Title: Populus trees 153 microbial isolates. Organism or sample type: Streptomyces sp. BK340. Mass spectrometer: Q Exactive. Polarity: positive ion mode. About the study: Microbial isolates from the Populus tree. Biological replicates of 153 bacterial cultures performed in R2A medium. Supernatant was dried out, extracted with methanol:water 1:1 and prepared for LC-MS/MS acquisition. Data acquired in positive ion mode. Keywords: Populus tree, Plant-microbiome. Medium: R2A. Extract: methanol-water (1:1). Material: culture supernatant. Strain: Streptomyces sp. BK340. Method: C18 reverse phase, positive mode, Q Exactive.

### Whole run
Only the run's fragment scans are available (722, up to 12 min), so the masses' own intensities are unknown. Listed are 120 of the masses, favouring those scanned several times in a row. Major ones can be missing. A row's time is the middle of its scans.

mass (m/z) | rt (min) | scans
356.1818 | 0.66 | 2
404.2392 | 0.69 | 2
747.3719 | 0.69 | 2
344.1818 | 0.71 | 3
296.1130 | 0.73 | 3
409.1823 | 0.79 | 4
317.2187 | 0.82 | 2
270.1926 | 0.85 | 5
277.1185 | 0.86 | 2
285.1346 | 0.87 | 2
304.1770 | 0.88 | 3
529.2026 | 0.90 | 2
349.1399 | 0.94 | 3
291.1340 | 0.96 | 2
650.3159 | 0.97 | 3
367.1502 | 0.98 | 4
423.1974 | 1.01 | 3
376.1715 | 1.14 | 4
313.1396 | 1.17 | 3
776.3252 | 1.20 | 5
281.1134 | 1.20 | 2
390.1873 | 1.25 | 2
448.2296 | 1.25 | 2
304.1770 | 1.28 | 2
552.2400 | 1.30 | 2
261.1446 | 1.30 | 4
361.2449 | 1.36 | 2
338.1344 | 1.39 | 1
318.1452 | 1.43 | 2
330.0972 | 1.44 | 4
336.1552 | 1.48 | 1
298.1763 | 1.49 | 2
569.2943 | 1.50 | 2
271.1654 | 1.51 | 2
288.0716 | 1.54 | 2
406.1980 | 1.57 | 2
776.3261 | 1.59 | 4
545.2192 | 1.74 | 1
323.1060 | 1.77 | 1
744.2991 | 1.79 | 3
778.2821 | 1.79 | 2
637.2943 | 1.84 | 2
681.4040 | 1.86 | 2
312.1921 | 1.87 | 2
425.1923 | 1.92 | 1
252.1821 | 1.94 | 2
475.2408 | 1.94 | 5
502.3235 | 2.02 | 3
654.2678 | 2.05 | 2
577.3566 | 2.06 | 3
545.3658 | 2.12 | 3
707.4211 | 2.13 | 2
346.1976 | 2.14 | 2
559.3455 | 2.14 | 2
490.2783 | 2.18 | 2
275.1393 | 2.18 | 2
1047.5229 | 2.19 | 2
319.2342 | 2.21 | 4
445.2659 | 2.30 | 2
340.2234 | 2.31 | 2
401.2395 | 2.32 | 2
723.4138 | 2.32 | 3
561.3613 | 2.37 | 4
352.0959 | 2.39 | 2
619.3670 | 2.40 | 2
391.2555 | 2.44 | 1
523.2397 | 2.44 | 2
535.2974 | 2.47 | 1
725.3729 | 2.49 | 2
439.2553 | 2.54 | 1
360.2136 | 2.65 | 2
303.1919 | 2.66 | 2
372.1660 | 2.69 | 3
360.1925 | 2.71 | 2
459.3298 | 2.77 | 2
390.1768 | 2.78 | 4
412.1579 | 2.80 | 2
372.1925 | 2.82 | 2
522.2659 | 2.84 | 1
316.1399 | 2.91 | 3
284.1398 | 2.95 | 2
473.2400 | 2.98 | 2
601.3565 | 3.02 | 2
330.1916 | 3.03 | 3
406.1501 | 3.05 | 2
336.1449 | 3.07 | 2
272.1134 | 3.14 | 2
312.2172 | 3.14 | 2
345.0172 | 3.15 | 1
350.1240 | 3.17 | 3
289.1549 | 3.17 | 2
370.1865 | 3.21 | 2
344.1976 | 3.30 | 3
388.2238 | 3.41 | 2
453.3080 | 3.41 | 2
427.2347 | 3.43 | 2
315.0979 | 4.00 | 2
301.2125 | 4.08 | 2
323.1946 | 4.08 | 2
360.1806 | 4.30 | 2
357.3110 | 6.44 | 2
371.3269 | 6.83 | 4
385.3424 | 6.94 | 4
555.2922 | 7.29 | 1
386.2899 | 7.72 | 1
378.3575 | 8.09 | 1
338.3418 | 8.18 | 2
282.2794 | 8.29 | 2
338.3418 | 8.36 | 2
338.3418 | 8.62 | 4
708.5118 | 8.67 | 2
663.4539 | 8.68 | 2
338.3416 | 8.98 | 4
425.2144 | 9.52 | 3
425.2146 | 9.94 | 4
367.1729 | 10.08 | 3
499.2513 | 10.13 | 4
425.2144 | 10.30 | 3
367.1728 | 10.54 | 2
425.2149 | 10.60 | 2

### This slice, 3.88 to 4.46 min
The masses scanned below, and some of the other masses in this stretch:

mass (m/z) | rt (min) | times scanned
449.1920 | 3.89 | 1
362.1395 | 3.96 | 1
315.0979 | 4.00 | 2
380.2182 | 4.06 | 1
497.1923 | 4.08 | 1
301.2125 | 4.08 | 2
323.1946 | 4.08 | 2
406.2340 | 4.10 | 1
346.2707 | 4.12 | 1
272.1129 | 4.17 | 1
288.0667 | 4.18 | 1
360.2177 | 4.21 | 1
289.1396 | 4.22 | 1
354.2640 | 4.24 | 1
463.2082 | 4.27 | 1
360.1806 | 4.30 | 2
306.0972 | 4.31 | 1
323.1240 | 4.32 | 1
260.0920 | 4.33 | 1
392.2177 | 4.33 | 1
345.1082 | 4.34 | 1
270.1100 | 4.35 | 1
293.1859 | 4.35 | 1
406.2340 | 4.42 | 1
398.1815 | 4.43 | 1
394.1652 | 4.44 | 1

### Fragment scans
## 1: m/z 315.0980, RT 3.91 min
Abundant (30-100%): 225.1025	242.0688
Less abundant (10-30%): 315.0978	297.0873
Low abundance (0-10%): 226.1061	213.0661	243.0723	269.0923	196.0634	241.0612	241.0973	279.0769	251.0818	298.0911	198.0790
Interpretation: Ion C16H15N2O5+, likely [M+H]+ of C16H14N2O5; structure open. Confidence 0.96.
Fragment ions:
- m/z 213.0661 C12H9N2O2+
- m/z 225.1025 C14H13N2O+
- m/z 242.0688 C13H10N2O3+•
- m/z 297.0873 C16H13N2O4+
- m/z 315.0978 C16H15N2O5+ (precursor)

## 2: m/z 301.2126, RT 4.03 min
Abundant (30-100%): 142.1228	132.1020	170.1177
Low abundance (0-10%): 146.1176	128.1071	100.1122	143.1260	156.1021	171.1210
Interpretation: Ion C15H29N2O4+, likely [M+H]+ of C15H28N2O4; structure open. Confidence 0.99. Class: Carboxylic acids and derivatives.
Fragment ions:
- m/z 100.1122 C6H14N+
- m/z 128.1071 C7H14NO+
- m/z 132.1020 C6H14NO2+
- m/z 142.1228 C8H16NO+
- m/z 146.1176 C7H16NO2+
- m/z 170.1177 C9H16NO2+

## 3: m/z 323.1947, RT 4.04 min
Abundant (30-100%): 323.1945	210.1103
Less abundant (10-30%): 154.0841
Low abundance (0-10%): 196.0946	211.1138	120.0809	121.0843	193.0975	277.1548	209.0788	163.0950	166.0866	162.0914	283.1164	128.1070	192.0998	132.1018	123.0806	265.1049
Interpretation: Comes out with scan 2, and together they fit one molecule, C15H28N2O4, as [M+H]+ there and [M+Na]+ here. That would make the ion C15H28N2NaO4+.
Fragment ions:
- m/z 120.0809 C8H10N+
- m/z 154.0841 C6H13NNaO2+
- m/z 196.0946 C8H15NNaO3+
- m/z 210.1103 C9H17NNaO3+
- m/z 323.1945 C15H28N2NaO4+ (precursor)

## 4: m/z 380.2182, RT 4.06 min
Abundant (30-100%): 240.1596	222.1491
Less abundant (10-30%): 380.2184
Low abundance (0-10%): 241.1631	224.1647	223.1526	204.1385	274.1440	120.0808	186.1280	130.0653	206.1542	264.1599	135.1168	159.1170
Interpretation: Ranked ion formulas (unconfirmed): C19H30N3O5+ 0.80. If right, neutral C19H29N3O5, [M+H]+. If C19H30N3O5+: assigned product ions: 240.1596 C13H22NO3+, 224.1647 C13H22NO2+, 222.1491 C13H20NO2+, 204.1385 C13H18NO+. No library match.

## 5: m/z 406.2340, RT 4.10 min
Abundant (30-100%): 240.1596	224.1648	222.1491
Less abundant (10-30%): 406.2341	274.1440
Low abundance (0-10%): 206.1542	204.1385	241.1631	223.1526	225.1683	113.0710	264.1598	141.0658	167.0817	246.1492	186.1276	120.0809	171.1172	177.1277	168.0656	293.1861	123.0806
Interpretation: Tentative composition C21H32N3O5+. Confidence 0.58.
Fragment ions:
- m/z 204.1385 C13H18NO+
- m/z 206.1542 C13H20NO+
- m/z 222.1491 C13H20NO2+
- m/z 224.1648 C13H22NO2+
- m/z 240.1596 C13H22NO3+
- m/z 274.1440 C16H20NO3+
- m/z 406.2341 C21H32N3O5+ (precursor)

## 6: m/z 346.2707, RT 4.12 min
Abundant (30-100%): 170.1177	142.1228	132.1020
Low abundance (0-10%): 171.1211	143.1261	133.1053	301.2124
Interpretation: Ranked ion formulas (unconfirmed): C17H36N3O4+ 0.59. If right, neutral C17H35N3O4, [M+H]+. If C17H36N3O4+: fragments: 170.1177 C9H16NO2+, 142.1228 C8H16NO+, 132.1020 C6H14NO2+. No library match.

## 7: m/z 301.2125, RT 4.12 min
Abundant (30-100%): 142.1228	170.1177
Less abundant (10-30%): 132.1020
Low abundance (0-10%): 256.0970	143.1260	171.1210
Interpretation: Ion C15H29N2O4+, likely [M+H]+ of C15H28N2O4; structure open. Confidence 0.99. Class: Carboxylic acids and derivatives.
Fragment ions:
- m/z 132.1020 C6H14NO2+
- m/z 142.1228 C8H16NO+
- m/z 170.1177 C9H16NO2+

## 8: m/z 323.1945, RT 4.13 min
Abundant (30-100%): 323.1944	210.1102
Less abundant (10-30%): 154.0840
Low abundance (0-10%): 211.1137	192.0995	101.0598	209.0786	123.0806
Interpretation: Appears at about the same time as scan 2, and together they fit one molecule, C15H28N2O4, as [M+H]+ there and [M+Na]+ here. That would make the ion C15H28N2NaO4+.
Fragment ions:
- m/z 154.0840 C6H13NNaO2+
- m/z 210.1102 C9H17NNaO3+
- m/z 323.1944 C15H28N2NaO4+ (precursor)

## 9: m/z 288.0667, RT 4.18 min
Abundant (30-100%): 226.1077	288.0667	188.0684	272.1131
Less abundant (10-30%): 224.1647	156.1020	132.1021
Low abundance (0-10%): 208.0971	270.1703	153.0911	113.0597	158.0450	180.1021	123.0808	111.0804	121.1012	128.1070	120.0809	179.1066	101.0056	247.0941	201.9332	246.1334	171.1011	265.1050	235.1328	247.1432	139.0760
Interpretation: Low-mass fragments fit 158.0450 C6H8NO4+, 156.1020 C8H14NO2+, 113.0597 C6H9O2+. Formula: undetermined. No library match.

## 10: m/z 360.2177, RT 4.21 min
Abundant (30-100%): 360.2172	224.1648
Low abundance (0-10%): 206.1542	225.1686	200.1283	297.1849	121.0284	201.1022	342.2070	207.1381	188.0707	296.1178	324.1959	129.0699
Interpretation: Tentative composition C21H30NO4+. Confidence 0.81.
Fragment ions:
- m/z 206.1542 C13H20NO+
- m/z 224.1648 C13H22NO2+
- m/z 360.2172 C21H30NO4+ (precursor)

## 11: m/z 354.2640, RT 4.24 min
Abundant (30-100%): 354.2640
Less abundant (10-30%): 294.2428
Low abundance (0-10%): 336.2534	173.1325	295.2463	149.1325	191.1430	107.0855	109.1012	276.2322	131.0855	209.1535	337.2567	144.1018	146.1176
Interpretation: Ion formula C20H36NO4+; adduct and structure open. Confidence 0.99.
Fragment ions:
- m/z 107.0855 C8H11+
- m/z 109.1012 C8H13+
- m/z 149.1325 C11H17+
- m/z 173.1325 C13H17+
- m/z 191.1430 C13H19O+
- m/z 294.2428 C18H32NO2+
- m/z 336.2534 C20H34NO3+
- m/z 354.2640 C20H36NO4+ (precursor)

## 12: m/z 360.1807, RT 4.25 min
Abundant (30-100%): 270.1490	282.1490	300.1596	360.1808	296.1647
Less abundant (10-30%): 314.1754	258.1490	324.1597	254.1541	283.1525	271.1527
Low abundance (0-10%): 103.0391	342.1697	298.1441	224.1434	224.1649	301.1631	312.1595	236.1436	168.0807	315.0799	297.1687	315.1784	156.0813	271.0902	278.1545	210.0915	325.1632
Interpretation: Ion C20H26NO5+, likely [M+H]+ of C20H25NO5; structure open. Confidence 0.77.
Fragment ions:
- m/z 103.0391 C4H7O3+
- m/z 168.0807 C12H10N+
- m/z 224.1434 C16H18N+
- m/z 224.1649 C13H22NO2+
- m/z 236.1436 C17H18N+
- m/z 254.1541 C17H20NO+
- m/z 258.1490 C16H20NO2+
- m/z 270.1490 C17H20NO2+
- m/z 282.1490 C18H20NO2+
- m/z 296.1647 C19H22NO2+
- m/z 298.1441 C18H20NO3+
- m/z 300.1596 C18H22NO3+
- m/z 312.1595 C19H22NO3+
- m/z 314.1754 C19H24NO3+
- m/z 324.1597 C20H22NO3+
- m/z 342.1697 C20H24NO4+
- m/z 360.1808 C20H26NO5+ (precursor)

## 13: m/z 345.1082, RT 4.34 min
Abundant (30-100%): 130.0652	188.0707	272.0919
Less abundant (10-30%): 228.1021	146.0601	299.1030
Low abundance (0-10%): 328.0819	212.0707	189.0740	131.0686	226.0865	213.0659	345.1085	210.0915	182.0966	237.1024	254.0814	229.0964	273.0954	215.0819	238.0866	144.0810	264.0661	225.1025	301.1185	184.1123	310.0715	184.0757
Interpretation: Ion C17H17N2O6+, likely [M+H]+ of C17H16N2O6; structure open. Confidence 0.99.
Fragment ions:
- m/z 130.0652 C9H8N+
- m/z 146.0601 C9H8NO+
- m/z 182.0966 C13H12N+
- m/z 188.0707 C11H10NO2+
- m/z 210.0915 C14H12NO+
- m/z 212.0707 C13H10NO2+
- m/z 213.0659 C12H9N2O2+
- m/z 226.0865 C14H12NO2+
- m/z 228.1021 C14H14NO2+
- m/z 237.1024 C15H13N2O+
- m/z 254.0814 C15H12NO3+
- m/z 272.0919 C15H14NO4+
- m/z 299.1030 C16H15N2O4+
- m/z 328.0819 C17H14NO6+
- m/z 345.1085 C17H17N2O6+ (precursor)

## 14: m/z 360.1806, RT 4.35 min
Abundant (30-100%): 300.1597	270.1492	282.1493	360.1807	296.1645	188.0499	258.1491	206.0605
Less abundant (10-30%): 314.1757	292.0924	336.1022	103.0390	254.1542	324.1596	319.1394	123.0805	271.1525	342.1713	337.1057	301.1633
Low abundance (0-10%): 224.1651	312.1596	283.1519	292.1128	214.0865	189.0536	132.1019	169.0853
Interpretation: Ion C20H26NO5+, likely [M+H]+ of C20H25NO5; structure open. Confidence 0.75.
Fragment ions:
- m/z 103.0390 C4H7O3+
- m/z 123.0805 C8H11O+
- m/z 132.1019 C6H14NO2+
- m/z 169.0853 C9H13O3+
- m/z 214.0865 C13H12NO2+
- m/z 224.1651 C13H22NO2+
- m/z 254.1542 C17H20NO+
- m/z 258.1491 C16H20NO2+
- m/z 270.1492 C17H20NO2+
- m/z 282.1493 C18H20NO2+
- m/z 296.1645 C19H22NO2+
- m/z 300.1597 C18H22NO3+
- m/z 312.1596 C19H22NO3+
- m/z 314.1757 C19H24NO3+
- m/z 324.1596 C20H22NO3+
- m/z 342.1713 C20H24NO4+
- m/z 360.1807 C20H26NO5+ (precursor)

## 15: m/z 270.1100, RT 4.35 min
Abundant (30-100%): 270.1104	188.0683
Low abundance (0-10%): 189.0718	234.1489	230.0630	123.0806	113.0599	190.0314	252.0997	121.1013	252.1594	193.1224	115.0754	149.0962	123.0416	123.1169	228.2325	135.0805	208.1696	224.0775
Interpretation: Ion C14H17NNaO3+, likely [M+Na]+ of C14H17NO3; structure open. Confidence 0.92. Class: Carboxylic acids and derivatives.
Fragment ions:
- m/z 188.0683 C9H11NNaO2+
- m/z 270.1104 C14H17NNaO3+ (precursor)
Candidates for C14H17NO3 [M+Na]+, with the chance of each:
- 2-(3-methylbut-2-enoylamino)-3-phenylpropanoic acid, CC(C)=CC(=O)NC(Cc1ccccc1)C(=O)O, p=33%
- 2-(pent-2-enoylamino)-3-phenylpropanoic acid, CCC=CC(=O)NC(Cc1ccccc1)C(=O)O (in silico), p=6%
- none of these, p=61%

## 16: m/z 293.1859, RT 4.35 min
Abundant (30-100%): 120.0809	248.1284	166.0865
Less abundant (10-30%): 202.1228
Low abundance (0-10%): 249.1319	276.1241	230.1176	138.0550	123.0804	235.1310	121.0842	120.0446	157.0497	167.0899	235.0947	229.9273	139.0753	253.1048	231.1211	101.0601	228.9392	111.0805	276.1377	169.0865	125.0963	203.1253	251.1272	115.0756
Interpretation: Ion C16H25N2O3+, likely [M+NH4]+ of C16H21NO3; structure open. Confidence 0.76. Class: Carboxylic acids and derivatives.
Fragment ions:
- m/z 120.0809 C8H10N+
- m/z 123.0804 C8H11O+
- m/z 138.0550 C7H8NO2+
- m/z 166.0865 C9H12NO2+
- m/z 202.1228 C13H16NO+
- m/z 230.1176 C14H16NO2+
- m/z 248.1284 C14H18NO3+
Candidates for C16H21NO3 [M+NH4]+, with the chance of each:
- 2-[[(E)-hept-2-enoyl]amino]-3-phenylpropanoic acid, CCCCC=CC(=O)NC(Cc1ccccc1)C(=O)O, p=37%
- none of these, p=63%

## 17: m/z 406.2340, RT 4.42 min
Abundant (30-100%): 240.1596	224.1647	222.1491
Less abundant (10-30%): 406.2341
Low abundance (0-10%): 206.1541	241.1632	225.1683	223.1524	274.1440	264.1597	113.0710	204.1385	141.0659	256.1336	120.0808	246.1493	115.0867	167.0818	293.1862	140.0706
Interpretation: Tentative composition C21H32N3O5+. Confidence 0.58.
Fragment ions:
- m/z 206.1541 C13H20NO+
- m/z 222.1491 C13H20NO2+
- m/z 224.1647 C13H22NO2+
- m/z 240.1596 C13H22NO3+
- m/z 406.2341 C21H32N3O5+ (precursor)

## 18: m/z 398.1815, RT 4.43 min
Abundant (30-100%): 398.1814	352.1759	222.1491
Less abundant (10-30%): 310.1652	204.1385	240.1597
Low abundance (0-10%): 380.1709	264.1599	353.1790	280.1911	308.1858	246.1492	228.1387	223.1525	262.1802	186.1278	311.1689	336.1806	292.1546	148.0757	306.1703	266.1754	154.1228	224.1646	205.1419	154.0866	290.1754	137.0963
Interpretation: Ion formula C19H28NO8+; adduct and structure open. Confidence 0.93.
Fragment ions:
- m/z 148.0757 C9H10NO+
- m/z 154.1228 C9H16NO+
- m/z 186.1278 C13H16N+
- m/z 204.1385 C13H18NO+
- m/z 222.1491 C13H20NO2+
- m/z 224.1646 C13H22NO2+
- m/z 228.1387 C15H18NO+
- m/z 240.1597 C13H22NO3+
- m/z 246.1492 C15H20NO2+
- m/z 262.1802 C16H24NO2+
- m/z 264.1599 C15H22NO3+
- m/z 266.1754 C15H24NO3+
- m/z 280.1911 C16H26NO3+
- m/z 292.1546 C16H22NO4+
- m/z 306.1703 C17H24NO4+
- m/z 308.1858 C17H26NO4+
- m/z 310.1652 C16H24NO5+
- m/z 336.1806 C18H26NO5+
- m/z 352.1759 C18H26NO6+
- m/z 380.1709 C19H26NO7+
- m/z 398.1814 C19H28NO8+ (precursor)

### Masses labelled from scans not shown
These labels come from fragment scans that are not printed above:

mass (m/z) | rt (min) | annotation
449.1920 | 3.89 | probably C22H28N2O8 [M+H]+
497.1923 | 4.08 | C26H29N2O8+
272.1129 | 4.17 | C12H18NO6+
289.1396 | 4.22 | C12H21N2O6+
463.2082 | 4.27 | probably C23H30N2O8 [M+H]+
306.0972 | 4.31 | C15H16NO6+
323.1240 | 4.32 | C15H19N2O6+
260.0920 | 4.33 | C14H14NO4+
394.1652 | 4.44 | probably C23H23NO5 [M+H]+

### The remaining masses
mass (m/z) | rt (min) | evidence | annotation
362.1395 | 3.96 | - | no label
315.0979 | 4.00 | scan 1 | probably C16H14N2O5 [M+H]+
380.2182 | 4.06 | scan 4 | no label
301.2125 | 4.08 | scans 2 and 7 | probably C15H28N2O4 [M+H]+
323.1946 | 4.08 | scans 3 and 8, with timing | probably [M+Na]+ of the molecule that gives 301.2125 (C15H28N2O4)
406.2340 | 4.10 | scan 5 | tentatively C21H32N3O5+
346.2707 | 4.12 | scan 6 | no label
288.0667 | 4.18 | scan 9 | no label
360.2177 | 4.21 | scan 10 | tentatively C21H30NO4+
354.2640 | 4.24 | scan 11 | C20H36NO4+
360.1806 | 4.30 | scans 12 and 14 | probably C20H25NO5 [M+H]+
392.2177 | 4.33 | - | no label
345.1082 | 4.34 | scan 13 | probably C17H16N2O6 [M+H]+
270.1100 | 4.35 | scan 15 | probably C14H17NO3 [M+Na]+
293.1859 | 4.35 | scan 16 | probably C16H21NO3 [M+NH4]+
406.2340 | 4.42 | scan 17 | tentatively C21H32N3O5+
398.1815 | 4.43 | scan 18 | C19H28NO8+

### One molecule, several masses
- At 4.08 min, 2 masses probably come from one molecule, C15H28N2O4: 301.2125 [M+H]+ and 323.1946 [M+Na]+.